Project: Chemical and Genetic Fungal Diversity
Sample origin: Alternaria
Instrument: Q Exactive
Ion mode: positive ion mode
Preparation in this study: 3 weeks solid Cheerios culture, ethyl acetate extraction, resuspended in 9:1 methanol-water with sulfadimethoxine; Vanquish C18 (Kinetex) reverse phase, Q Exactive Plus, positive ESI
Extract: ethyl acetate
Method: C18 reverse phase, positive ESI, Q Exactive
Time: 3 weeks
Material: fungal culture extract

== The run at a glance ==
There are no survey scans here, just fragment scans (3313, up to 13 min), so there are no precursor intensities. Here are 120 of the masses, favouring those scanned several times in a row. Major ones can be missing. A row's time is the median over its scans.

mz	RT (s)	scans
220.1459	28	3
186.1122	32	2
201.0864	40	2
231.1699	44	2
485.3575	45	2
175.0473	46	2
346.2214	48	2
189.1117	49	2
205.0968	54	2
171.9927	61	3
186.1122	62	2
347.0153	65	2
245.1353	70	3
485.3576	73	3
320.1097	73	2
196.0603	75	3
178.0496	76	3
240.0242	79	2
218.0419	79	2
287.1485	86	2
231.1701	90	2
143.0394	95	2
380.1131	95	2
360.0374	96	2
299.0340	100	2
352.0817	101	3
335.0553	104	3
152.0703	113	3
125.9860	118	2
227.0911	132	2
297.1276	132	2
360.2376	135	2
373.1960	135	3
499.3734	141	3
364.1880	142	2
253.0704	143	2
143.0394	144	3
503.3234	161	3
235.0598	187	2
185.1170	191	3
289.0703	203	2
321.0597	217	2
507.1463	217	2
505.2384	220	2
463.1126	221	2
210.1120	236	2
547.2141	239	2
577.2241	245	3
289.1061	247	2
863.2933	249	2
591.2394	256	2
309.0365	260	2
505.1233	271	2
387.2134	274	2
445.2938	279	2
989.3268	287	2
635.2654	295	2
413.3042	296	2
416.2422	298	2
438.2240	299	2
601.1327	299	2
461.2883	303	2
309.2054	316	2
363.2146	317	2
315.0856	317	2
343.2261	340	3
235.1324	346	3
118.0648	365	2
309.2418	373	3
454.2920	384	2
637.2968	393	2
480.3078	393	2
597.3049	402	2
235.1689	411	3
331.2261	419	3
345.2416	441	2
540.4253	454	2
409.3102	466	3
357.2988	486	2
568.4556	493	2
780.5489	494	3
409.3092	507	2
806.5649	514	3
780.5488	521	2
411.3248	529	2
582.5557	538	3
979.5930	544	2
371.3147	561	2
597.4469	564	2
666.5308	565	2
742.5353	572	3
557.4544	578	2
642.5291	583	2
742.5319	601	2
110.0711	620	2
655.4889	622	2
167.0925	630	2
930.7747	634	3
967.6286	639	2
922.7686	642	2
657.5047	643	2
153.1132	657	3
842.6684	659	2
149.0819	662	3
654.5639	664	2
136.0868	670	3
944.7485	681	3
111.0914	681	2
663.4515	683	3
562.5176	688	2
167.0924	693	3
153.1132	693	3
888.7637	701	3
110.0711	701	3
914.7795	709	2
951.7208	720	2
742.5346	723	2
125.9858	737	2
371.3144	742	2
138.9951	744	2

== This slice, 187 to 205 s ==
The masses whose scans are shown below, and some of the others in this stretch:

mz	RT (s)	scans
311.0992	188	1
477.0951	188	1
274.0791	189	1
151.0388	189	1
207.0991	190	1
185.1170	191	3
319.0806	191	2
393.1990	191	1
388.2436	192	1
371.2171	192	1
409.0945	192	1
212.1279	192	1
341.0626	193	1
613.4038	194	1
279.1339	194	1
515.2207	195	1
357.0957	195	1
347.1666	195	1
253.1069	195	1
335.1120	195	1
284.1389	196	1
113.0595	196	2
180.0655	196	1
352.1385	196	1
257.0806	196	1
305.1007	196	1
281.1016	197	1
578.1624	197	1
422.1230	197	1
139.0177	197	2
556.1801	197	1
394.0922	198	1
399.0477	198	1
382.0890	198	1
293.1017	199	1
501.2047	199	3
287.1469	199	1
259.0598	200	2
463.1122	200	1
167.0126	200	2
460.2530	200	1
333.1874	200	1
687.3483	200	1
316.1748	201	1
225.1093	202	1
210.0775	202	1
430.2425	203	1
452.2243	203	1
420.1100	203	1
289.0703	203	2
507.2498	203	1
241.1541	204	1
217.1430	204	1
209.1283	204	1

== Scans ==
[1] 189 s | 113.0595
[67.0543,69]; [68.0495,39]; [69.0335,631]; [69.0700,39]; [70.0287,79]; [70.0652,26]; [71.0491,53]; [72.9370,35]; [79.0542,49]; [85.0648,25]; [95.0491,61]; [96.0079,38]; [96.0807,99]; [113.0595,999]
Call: The ion is C6H9O2+. May be an in-source fragment. (p = 1.00).
Annotated peaks: m/z 67.0543 C5H7+ (CH2O2 lost) | m/z 69.0335 C4H5O+ (C2H4O lost) | m/z 69.0700 C5H9+ (CO2 lost) | m/z 71.0491 C4H7O+ (C2H2O lost) | m/z 95.0491 C6H7O+ (H2O lost) | m/z 113.0595 C6H9O2+ (precursor)

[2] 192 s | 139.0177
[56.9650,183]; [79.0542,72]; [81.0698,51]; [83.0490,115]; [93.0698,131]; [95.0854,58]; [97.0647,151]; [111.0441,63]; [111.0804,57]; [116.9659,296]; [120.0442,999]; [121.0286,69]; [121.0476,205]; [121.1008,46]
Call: No confident formula. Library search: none.

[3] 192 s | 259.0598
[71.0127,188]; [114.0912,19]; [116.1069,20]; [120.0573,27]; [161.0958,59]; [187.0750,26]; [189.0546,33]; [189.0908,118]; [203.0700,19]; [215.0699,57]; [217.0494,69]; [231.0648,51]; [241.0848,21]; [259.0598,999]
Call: The ion is C14H11O5+. (p = 0.96).
Candidates for C14H10O5 [M+H]+, with the chance of each: Pannorin, Cc1cc2cc(O)cc(O)c2c2oc(=O)cc(O)c12 (10%) | other (90%)
Annotated peaks: m/z 71.0127 C3H3O2+ | m/z 120.0573 C8H8O+• | m/z 187.0750 C12H11O2+ (C2O3 lost) | m/z 189.0546 C11H9O3+ (C3H2O2 lost) | m/z 203.0700 C12H11O3+ (C2O2 lost) | m/z 215.0699 C13H11O3+ (CO2 lost) | m/z 217.0494 C12H9O4+ (C2H2O lost) | m/z 231.0648 C13H11O4+ (CO lost) | m/z 259.0598 C14H11O5+ (precursor)

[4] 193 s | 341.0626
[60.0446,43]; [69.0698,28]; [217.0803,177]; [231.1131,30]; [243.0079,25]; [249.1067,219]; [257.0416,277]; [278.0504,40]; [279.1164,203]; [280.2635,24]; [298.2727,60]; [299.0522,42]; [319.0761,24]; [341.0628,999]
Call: The ion is C16H14NaO7+. This scan alone may not settle the call.

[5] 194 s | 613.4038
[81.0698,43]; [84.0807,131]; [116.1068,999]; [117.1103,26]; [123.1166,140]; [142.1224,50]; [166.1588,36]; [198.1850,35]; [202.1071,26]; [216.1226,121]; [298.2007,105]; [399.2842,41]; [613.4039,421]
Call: C32H57N2O9+; most likely C32H56N2O9 as [M+H]+. No structure assigned. (p = 0.78).
Annotated peaks: m/z 81.0698 C6H9+ | m/z 84.0807 C5H10N+ | m/z 116.1068 C6H14NO+ | m/z 123.1166 C9H15+ | m/z 142.1224 C8H16NO+ | m/z 216.1226 C10H18NO4+ | m/z 298.2007 C16H28NO4+ | m/z 399.2842 C21H39N2O5+ | m/z 613.4039 C32H57N2O9+ (precursor)

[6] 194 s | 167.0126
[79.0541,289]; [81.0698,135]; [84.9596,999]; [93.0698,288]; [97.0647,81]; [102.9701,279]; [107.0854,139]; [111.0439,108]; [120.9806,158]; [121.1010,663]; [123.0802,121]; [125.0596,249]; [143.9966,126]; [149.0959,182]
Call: Reads as inorganic or metal-containing ion. This scan alone may not settle the call. (p = 0.78)

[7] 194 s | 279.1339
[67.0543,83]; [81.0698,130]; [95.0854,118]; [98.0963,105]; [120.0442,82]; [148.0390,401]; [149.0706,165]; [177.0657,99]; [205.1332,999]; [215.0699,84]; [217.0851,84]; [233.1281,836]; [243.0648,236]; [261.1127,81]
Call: Tentative composition C14H19N2O4+. (p = 0.69).
Annotated peaks: m/z 67.0543 C5H7+ | m/z 81.0698 C6H9+ | m/z 95.0854 C7H11+ | m/z 98.0963 C6H12N+ | m/z 120.0442 C7H6NO+ | m/z 148.0390 C8H6NO2+ | m/z 149.0706 C8H9N2O+ | m/z 177.0657 C9H9N2O2+ | m/z 205.1332 C12H17N2O+ (C2H2O3 lost) | m/z 215.0699 C13H11O3+ | m/z 217.0851 C13H13O3+ (CH6N2O lost) | m/z 233.1281 C13H17N2O2+ (CH2O2 lost)

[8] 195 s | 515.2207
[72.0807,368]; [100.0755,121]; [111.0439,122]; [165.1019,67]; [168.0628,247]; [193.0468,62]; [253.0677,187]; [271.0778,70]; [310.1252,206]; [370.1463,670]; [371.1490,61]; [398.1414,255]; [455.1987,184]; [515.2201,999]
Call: Tentative composition C21H36N2NaO11+. (p = 0.79).
Annotated peaks: m/z 72.0807 C4H10N+ | m/z 100.0755 C5H10NO+ | m/z 111.0439 C6H7O2+ | m/z 165.1019 C9H13N2O+ | m/z 168.0628 C6H11NNaO3+ | m/z 193.0468 C8H10NaO4+ | m/z 253.0677 C10H14NaO6+ | m/z 271.0778 C10H16NaO7+ | m/z 310.1252 C13H21NNaO6+ | m/z 370.1463 C15H25NNaO8+ | m/z 398.1414 C16H25NNaO9+ | m/z 455.1987 C19H32N2NaO9+ (C2H4O2 lost) | m/z 515.2201 C21H36N2NaO11+ (precursor)

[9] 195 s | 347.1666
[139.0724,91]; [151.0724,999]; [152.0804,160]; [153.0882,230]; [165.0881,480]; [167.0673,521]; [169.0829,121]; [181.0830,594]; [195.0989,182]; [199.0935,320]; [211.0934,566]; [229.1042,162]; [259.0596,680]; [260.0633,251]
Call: No confident formula. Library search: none.

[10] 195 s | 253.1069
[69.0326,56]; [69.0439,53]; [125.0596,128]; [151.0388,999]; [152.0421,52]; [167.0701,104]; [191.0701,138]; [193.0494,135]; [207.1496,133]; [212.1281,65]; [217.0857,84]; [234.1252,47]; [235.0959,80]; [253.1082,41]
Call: C13H17O5+; most likely C13H16O5 as [M+H]+. No structure assigned. (p = 0.97).
Annotated peaks: m/z 69.0326 C4H5O+ | m/z 125.0596 C7H9O2+ | m/z 151.0388 C8H7O3+ | m/z 167.0701 C9H11O3+ (C4H6O2 lost) | m/z 191.0701 C11H11O3+ (C2H6O2 lost) | m/z 193.0494 C10H9O4+ (C3H8O lost) | m/z 217.0857 C13H13O3+ (2 H2O lost) | m/z 235.0959 C13H15O4+ (H2O lost) | m/z 253.1082 C13H17O5+ (precursor)

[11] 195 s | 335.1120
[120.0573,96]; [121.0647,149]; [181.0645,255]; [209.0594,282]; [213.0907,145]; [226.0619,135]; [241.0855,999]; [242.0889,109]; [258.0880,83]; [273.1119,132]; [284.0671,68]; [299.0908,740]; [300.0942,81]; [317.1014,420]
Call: The ion is C17H19O7+. (p = 0.98).
Annotated peaks: m/z 121.0647 C8H9O+ | m/z 181.0645 C13H9O+ | m/z 209.0594 C14H9O2+ | m/z 213.0907 C14H13O2+ | m/z 226.0619 C14H10O3+• | m/z 241.0855 C15H13O3+ (C2H6O4 lost) | m/z 273.1119 C16H17O4+ (CH2O3 lost) | m/z 299.0908 C17H15O5+ (2 H2O lost) | m/z 317.1014 C17H17O6+ (H2O lost)

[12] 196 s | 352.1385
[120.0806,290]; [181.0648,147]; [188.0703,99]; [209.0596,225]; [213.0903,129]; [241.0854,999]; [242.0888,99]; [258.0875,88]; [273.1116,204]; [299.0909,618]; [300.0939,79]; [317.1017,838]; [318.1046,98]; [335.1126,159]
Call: The ion is C17H22NO7+. (p = 0.97).
Annotated peaks: m/z 181.0648 C13H9O+ | m/z 188.0703 C11H10NO2+ | m/z 209.0596 C14H9O2+ | m/z 213.0903 C14H13O2+ | m/z 241.0854 C15H13O3+ | m/z 273.1116 C16H17O4+ (CH5NO3 lost) | m/z 299.0909 C17H15O5+ (2 H2O + NH3 lost) | m/z 317.1017 C17H17O6+ (H2O + NH3 lost) | m/z 335.1126 C17H19O7+ (NH3 lost)

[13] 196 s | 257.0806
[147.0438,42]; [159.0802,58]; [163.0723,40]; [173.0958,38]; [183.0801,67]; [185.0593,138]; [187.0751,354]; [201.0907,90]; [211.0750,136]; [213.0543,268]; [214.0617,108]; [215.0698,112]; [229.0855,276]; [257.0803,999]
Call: The ion is C15H13O4+. May be an in-source fragment. (p = 1.00).
Annotated peaks: m/z 147.0438 C9H7O2+ | m/z 159.0802 C11H11O+ (C4H2O3 lost) | m/z 173.0958 C12H13O+ (C3O3 lost) | m/z 183.0801 C13H11O+ (C2H2O3 lost) | m/z 185.0593 C12H9O2+ (C3H4O2 lost) | m/z 187.0751 C12H11O2+ (C3H2O2 lost) | m/z 201.0907 C13H13O2+ (C2O2 lost) | m/z 211.0750 C14H11O2+ (CH2O2 lost) | m/z 213.0543 C13H9O3+ (C2H4O lost) | m/z 214.0617 C13H10O3+• | m/z 215.0698 C13H11O3+ (C2H2O lost) | m/z 229.0855 C14H13O3+ (CO lost) | m/z 257.0803 C15H13O4+ (precursor)

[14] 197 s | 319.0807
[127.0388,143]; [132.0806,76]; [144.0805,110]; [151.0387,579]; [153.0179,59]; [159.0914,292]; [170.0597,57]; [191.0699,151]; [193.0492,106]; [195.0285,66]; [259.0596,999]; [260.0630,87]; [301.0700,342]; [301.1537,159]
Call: [M+H]+ of C16H14O7, probably SEK-4b, Cc1cc(O)cc2c1C(=O)CC(O)(Cc1cc(O)cc(=O)o1)O2. (p = 0.84).
Candidates for C16H14O7 [M+H]+, with the chance of each: SEK-4b, Cc1cc(O)cc2c1C(=O)CC(O)(Cc1cc(O)cc(=O)o1)O2 (84%) | CC1(O)CC(=O)c2c(Cc3cc(O)cc(=O)o3)cc(O)cc2O1 (3%) | other (13%)
Annotated peaks: m/z 127.0388 C6H7O3+ from *Cc1cc(O)cc(=O)o1 | m/z 151.0387 C8H7O3+ | m/z 153.0179 C7H5O4+ | m/z 191.0699 C11H11O3+ | m/z 193.0492 C10H9O4+ from *C1(O)CC(=O)c2c(C)cc(O)cc2O1 | m/z 195.0285 C9H7O5+ | m/z 259.0596 C14H11O5+ (C2H4O2 lost) | m/z 301.0700 C16H13O6+ (H2O lost)

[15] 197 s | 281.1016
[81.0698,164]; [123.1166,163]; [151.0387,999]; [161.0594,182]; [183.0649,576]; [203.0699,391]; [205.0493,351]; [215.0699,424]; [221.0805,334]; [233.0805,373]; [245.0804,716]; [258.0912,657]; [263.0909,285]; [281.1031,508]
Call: C14H17O6+; most likely C14H16O6 as [M+H]+. No structure assigned. (p = 0.95).
Candidates for C14H16O6 [M+H]+, with the chance of each: CC(=O)CC(O)CC1Cc2cc(O)cc(O)c2C(=O)O1 (21%) | Xestodecalactone C, CC1CC(O)CC(=O)c2c(O)cc(O)cc2CC(=O)O1 (3%) | other (76%)
Annotated peaks: m/z 81.0698 C6H9+ | m/z 151.0387 C8H7O3+ | m/z 161.0594 C10H9O2+ | m/z 183.0649 C9H11O4+ (C5H6O2 lost) | m/z 203.0699 C12H11O3+ (C2H6O3 lost) | m/z 205.0493 C11H9O4+ (C3H8O2 lost) | m/z 215.0699 C13H11O3+ | m/z 221.0805 C12H13O4+ (C2H4O2 lost) | m/z 233.0805 C13H13O4+ (CH4O2 lost) | m/z 245.0804 C14H13O4+ (2 H2O lost) | m/z 263.0909 C14H15O5+ (H2O lost) | m/z 281.1031 C14H17O6+ (precursor)

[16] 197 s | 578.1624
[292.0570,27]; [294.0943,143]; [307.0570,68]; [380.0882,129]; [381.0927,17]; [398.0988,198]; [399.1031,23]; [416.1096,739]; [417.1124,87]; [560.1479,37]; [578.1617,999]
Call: Tentative composition C28H29NNaO11+. (p = 0.51).
Annotated peaks: m/z 294.0943 C12H17NNaO6+ | m/z 307.0570 C16H12NaO5+ | m/z 380.0882 C22H15NNaO4+ | m/z 398.0988 C22H17NNaO5+ | m/z 416.1096 C22H19NNaO6+ | m/z 578.1617 C28H29NNaO11+ (precursor)

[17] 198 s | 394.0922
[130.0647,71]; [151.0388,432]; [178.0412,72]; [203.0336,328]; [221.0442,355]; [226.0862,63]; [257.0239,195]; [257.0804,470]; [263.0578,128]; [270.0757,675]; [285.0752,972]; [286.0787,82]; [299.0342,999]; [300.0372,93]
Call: C15H22Cl2N3O5+; most likely C15H18Cl2N2O5 as [M+NH4]+. No structure assigned. This scan alone may not settle the call. (p = 0.76).
Candidates for C15H18Cl2N2O5 [M+NH4]+, with the chance of each: CC(=O)Nc1ccc(C(O)C(COC(C)=O)NC(=O)C(Cl)Cl)cc1 (in silico) (14%) | other (86%)
Annotated peaks: m/z 130.0647 C9H8N+ | m/z 151.0388 C8H7O3+ | m/z 178.0412 C10H9ClN+ | m/z 257.0239 C11H11Cl2N2O+ | m/z 257.0804 C12H16ClNO3+• | m/z 263.0578 C13H12ClN2O2+ | m/z 270.0757 C9H18Cl2N3O2+ | m/z 285.0752 C13H16ClNO4+• | m/z 299.0342 C13H13Cl2N2O2+

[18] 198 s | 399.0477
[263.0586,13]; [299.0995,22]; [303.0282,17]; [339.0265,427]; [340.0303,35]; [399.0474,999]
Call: Appears at about the same time as scan 17, and the two masses fit one molecule, C15H18Cl2N2O5, as [M+NH4]+ there and [M+Na]+ here. So this ion is probably C15H18Cl2N2NaO5+.
Annotated peaks: m/z 299.0995 C14H16N2NaO4+ (CH2Cl2O lost) | m/z 339.0265 C13H14Cl2N2NaO3+ (C2H4O2 lost) | m/z 399.0474 C15H18Cl2N2NaO5+ (precursor)

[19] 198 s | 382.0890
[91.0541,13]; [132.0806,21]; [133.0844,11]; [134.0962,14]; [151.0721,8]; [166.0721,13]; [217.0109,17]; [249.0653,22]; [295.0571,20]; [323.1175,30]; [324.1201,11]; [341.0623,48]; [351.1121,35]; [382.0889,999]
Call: Tentative composition C18H17NNaO7+. This ion alone may not settle the call.

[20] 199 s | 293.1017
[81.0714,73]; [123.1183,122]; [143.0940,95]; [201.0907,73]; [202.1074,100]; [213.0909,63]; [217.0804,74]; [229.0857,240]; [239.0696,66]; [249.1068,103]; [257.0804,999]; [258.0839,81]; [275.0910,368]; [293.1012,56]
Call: [M+H]+ of C15H16O6, probably Altenuene, COc1cc(O)c2c(c1)C1=CC(O)C(O)CC1(C)OC2=O. (p = 0.76).
Candidates for C15H16O6 [M+H]+, with the chance of each: Altenuene, COc1cc(O)c2c(c1)C1=CC(O)C(O)CC1(C)OC2=O (76%) | other (24%)
Annotated peaks: m/z 201.0907 C13H13O2+ (C2H4O4 lost) | m/z 213.0909 C14H13O2+ (CH4O4 lost) | m/z 229.0857 C14H13O3+ (CH2O2 + H2O lost) | m/z 239.0696 C15H11O3+ (3 H2O lost) | m/z 257.0804 C15H13O4+ (2 H2O lost) | m/z 275.0910 C15H15O5+ (H2O lost) | m/z 293.1012 C15H17O6+ (precursor)

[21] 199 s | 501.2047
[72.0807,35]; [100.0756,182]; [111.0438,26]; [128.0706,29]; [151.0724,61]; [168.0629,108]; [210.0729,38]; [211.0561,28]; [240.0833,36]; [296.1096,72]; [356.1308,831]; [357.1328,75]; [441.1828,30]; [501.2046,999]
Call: C20H34N2NaO11+; most likely C20H34N2O11 as [M+Na]+. No structure assigned. (p = 0.75). Class: Carboxylic acids and derivatives.
Annotated peaks: m/z 72.0807 C4H10N+ | m/z 100.0756 C5H10NO+ | m/z 151.0724 C7H12NaO2+ | m/z 168.0629 C6H11NNaO3+ | m/z 210.0729 C8H13NNaO4+ | m/z 240.0833 C9H15NNaO5+ | m/z 296.1096 C12H19NNaO6+ | m/z 356.1308 C14H23NNaO8+ | m/z 501.2046 C20H34N2NaO11+ (precursor)

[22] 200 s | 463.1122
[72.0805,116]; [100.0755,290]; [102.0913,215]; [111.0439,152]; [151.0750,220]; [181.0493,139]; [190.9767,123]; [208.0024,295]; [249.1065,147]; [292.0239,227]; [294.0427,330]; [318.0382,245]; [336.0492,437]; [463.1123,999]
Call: Low-mass fragments fit 111.0439 C6H7O2+, 102.0913 C5H12NO+, 100.0755 C5H10NO+, 72.0805 C4H10N+. No confident formula. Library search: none.

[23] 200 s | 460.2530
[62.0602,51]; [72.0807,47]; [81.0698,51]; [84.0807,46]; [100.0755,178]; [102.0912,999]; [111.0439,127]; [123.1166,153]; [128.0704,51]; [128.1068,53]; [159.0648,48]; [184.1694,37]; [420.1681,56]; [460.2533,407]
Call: C22H38NO9+; most likely C22H37NO9 as [M+H]+. No structure assigned. This scan alone may not settle the call. (p = 0.72).
Candidates for C22H37NO9 [M+H]+, with the chance of each: COC(=O)CCC(=O)OCCOC(=O)CCC(=O)OCCN1C(C)(C)CC(O)CC1(C)C (in silico) (13%) | other (87%)
Annotated peaks: m/z 62.0602 C2H8NO+ | m/z 72.0807 C4H10N+ | m/z 81.0698 C6H9+ | m/z 84.0807 C5H10N+ | m/z 100.0755 C5H10NO+ | m/z 102.0912 C5H12NO+ | m/z 111.0439 C6H7O2+ | m/z 123.1166 C9H15+ | m/z 128.0704 C6H10NO2+ | m/z 128.1068 C7H14NO+ | m/z 159.0648 C7H11O4+ | m/z 460.2533 C22H38NO9+ (precursor)

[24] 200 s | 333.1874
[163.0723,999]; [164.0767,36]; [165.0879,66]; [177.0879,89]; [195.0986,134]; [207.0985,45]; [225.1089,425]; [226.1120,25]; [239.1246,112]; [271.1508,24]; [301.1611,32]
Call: C12H25N6O5+; most likely C12H24N6O5 as [M+H]+. No structure assigned. (p = 0.98).
Candidates for C12H24N6O5 [M+H]+, with the chance of each: COCN(COC)c1nc(NCO)nc(N(COC)COC)n1 (47%) | COCNc1nc(N(CO)COC)nc(N(COC)COC)n1 (30%) | other (23%)
Annotated peaks: m/z 163.0723 C6H7N6+ | m/z 165.0879 C6H9N6+ | m/z 177.0879 C7H9N6+ | m/z 239.1246 C9H15N6O2+

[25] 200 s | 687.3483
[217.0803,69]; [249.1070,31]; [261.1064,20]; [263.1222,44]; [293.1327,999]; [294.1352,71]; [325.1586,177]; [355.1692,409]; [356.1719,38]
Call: Elutes with scan 24, and together they fit one molecule, C12H24N6O5, as [M+H]+ there and [2M+Na]+ here. The ion is then C24H48N12NaO10+.
Annotated peaks: m/z 217.0803 C7H10N6NaO+ | m/z 263.1222 C9H16N6NaO2+ | m/z 355.1692 C12H24N6NaO5+

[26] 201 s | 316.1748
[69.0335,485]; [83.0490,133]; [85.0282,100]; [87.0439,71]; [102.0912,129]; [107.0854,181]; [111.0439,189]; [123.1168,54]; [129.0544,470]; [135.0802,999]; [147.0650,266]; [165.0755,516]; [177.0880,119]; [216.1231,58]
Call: The ion is C15H26NO6+. (p = 0.99).
Annotated peaks: m/z 69.0335 C4H5O+ | m/z 83.0490 C5H7O+ | m/z 85.0282 C4H5O2+ | m/z 87.0439 C4H7O2+ | m/z 107.0854 C8H11+ | m/z 111.0439 C6H7O2+ | m/z 123.1168 C9H15+ | m/z 129.0544 C6H9O3+ | m/z 135.0802 C9H11O+ | m/z 147.0650 C6H11O4+ | m/z 165.0755 C6H13O5+ | m/z 216.1231 C10H18NO4+

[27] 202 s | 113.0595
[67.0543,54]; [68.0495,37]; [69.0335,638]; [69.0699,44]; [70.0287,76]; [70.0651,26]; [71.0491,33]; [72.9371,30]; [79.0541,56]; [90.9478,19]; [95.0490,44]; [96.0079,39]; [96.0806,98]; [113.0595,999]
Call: [M+H-H2O]+ of C6H10O3; best candidate, uncertain: (Hydroxyethyl)methacrylate, C=C(C)C(=O)OCCO. (p = 0.67).
Candidates for C6H10O3 [M+H-H2O]+, with the chance of each: (Hydroxyethyl)methacrylate, C=C(C)C(=O)OCCO (67%) | other (33%)
Annotated peaks: m/z 67.0543 C5H7+ (CH2O2 lost) | m/z 69.0335 C4H5O+ (C2H4O lost) | m/z 69.0699 C5H9+ (CO2 lost) | m/z 71.0491 C4H7O+ (C2H2O lost) | m/z 95.0490 C6H7O+ (H2O lost) | m/z 113.0595 C6H9O2+ (precursor)

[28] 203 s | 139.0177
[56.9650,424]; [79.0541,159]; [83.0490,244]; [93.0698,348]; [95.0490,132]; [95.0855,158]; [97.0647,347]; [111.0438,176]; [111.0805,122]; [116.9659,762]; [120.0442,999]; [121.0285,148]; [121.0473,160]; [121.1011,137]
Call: No confident formula. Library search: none.

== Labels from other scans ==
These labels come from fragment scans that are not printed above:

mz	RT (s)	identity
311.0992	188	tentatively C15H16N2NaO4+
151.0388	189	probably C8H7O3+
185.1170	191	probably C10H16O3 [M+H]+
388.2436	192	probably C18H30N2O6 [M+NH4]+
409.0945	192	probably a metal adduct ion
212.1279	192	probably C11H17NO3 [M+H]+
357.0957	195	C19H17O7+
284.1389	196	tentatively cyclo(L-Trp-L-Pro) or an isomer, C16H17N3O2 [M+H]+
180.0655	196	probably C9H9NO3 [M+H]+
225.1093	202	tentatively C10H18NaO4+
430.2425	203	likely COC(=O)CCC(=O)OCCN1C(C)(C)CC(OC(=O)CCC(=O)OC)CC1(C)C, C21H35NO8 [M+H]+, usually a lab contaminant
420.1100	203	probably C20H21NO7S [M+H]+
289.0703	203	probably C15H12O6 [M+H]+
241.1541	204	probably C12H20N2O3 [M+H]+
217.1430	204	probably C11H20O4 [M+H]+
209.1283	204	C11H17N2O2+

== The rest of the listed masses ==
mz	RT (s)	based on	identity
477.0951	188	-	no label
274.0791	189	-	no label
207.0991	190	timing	probably [M+Na]+ of the molecule that gives 185.1170 (C10H16O3)
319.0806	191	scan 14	likely SEK-4b, C16H14O7 [M+H]+
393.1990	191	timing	probably [M+Na]+ of the molecule that gives 388.2436 (C18H30N2O6)
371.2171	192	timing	probably [M+H]+ of the molecule that gives 388.2436 (C18H30N2O6)
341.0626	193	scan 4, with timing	probably [M+Na]+ of the molecule that gives 319.0806 (likely SEK-4b)
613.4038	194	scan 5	probably C32H56N2O9 [M+H]+
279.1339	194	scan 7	tentatively C14H19N2O4+
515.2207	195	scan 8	tentatively C21H36N2NaO11+
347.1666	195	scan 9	no label
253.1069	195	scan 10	probably C13H16O5 [M+H]+
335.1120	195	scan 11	C17H19O7+
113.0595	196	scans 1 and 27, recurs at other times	tentatively (Hydroxyethyl)methacrylate, C6H10O3 [M+H-H2O]+, usually a lab contaminant (perhaps background, or a peak's tail)
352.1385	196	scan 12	C17H22NO7+
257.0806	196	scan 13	C15H13O4+
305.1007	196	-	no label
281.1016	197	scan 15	probably C14H16O6 [M+H]+
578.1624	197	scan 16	tentatively C28H29NNaO11+
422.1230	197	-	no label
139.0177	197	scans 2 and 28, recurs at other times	no label (perhaps background, or a peak's tail)
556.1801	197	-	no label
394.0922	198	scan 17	probably C15H18Cl2N2O5 [M+NH4]+
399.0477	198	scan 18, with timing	probably [M+Na]+ of the molecule that gives 394.0922 (C15H18Cl2N2O5)
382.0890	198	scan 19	tentatively C18H17NNaO7+
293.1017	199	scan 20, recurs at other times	likely Altenuene, C15H16O6 [M+H]+ (perhaps background, or a peak's tail)
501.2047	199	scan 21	probably C20H34N2O11 [M+Na]+
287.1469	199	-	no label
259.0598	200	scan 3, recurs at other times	C14H11O5+ (perhaps background, or a peak's tail)
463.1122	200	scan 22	no label
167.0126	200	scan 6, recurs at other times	probably an inorganic or metal-containing ion (perhaps background, or a peak's tail)
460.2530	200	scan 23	probably C22H37NO9 [M+H]+
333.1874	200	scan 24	probably C12H24N6O5 [M+H]+
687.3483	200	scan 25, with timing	probably [2M+Na]+ of the molecule that gives 333.1874 (C12H24N6O5)
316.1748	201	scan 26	C15H26NO6+
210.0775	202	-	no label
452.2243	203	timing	probably [M+Na]+ of the molecule that gives 430.2425 (C21H35NO8), usually a lab contaminant
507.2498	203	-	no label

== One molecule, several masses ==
- At 191 s, 2 masses probably come from one molecule, C10H16O3: 185.1170 [M+H]+ and 207.0991 [M+Na]+.
- At 191 s, 2 masses probably come from one molecule, likely SEK-4b (C16H14O7): 319.0806 [M+H]+ and 341.0626 [M+Na]+.
- At 192 s, 3 masses probably come from one molecule, C18H30N2O6: 388.2436 [M+NH4]+, 371.2171 [M+H]+ and 393.1990 [M+Na]+.
- At 198 s, 2 masses probably come from one molecule, C15H18Cl2N2O5: 394.0922 [M+NH4]+ and 399.0477 [M+Na]+.
- At 200 s, 2 masses probably come from one molecule, C12H24N6O5: 333.1874 [M+H]+ and 687.3483 [2M+Na]+.
- At 203 s, 2 masses probably come from one molecule, likely COC(=O)CCC(=O)OCCN1C(C)(C)CC(OC(=O)CCC(=O)OC)CC1(C)C (C21H35NO8), usually a lab contaminant: 430.2425 [M+H]+ and 452.2243 [M+Na]+.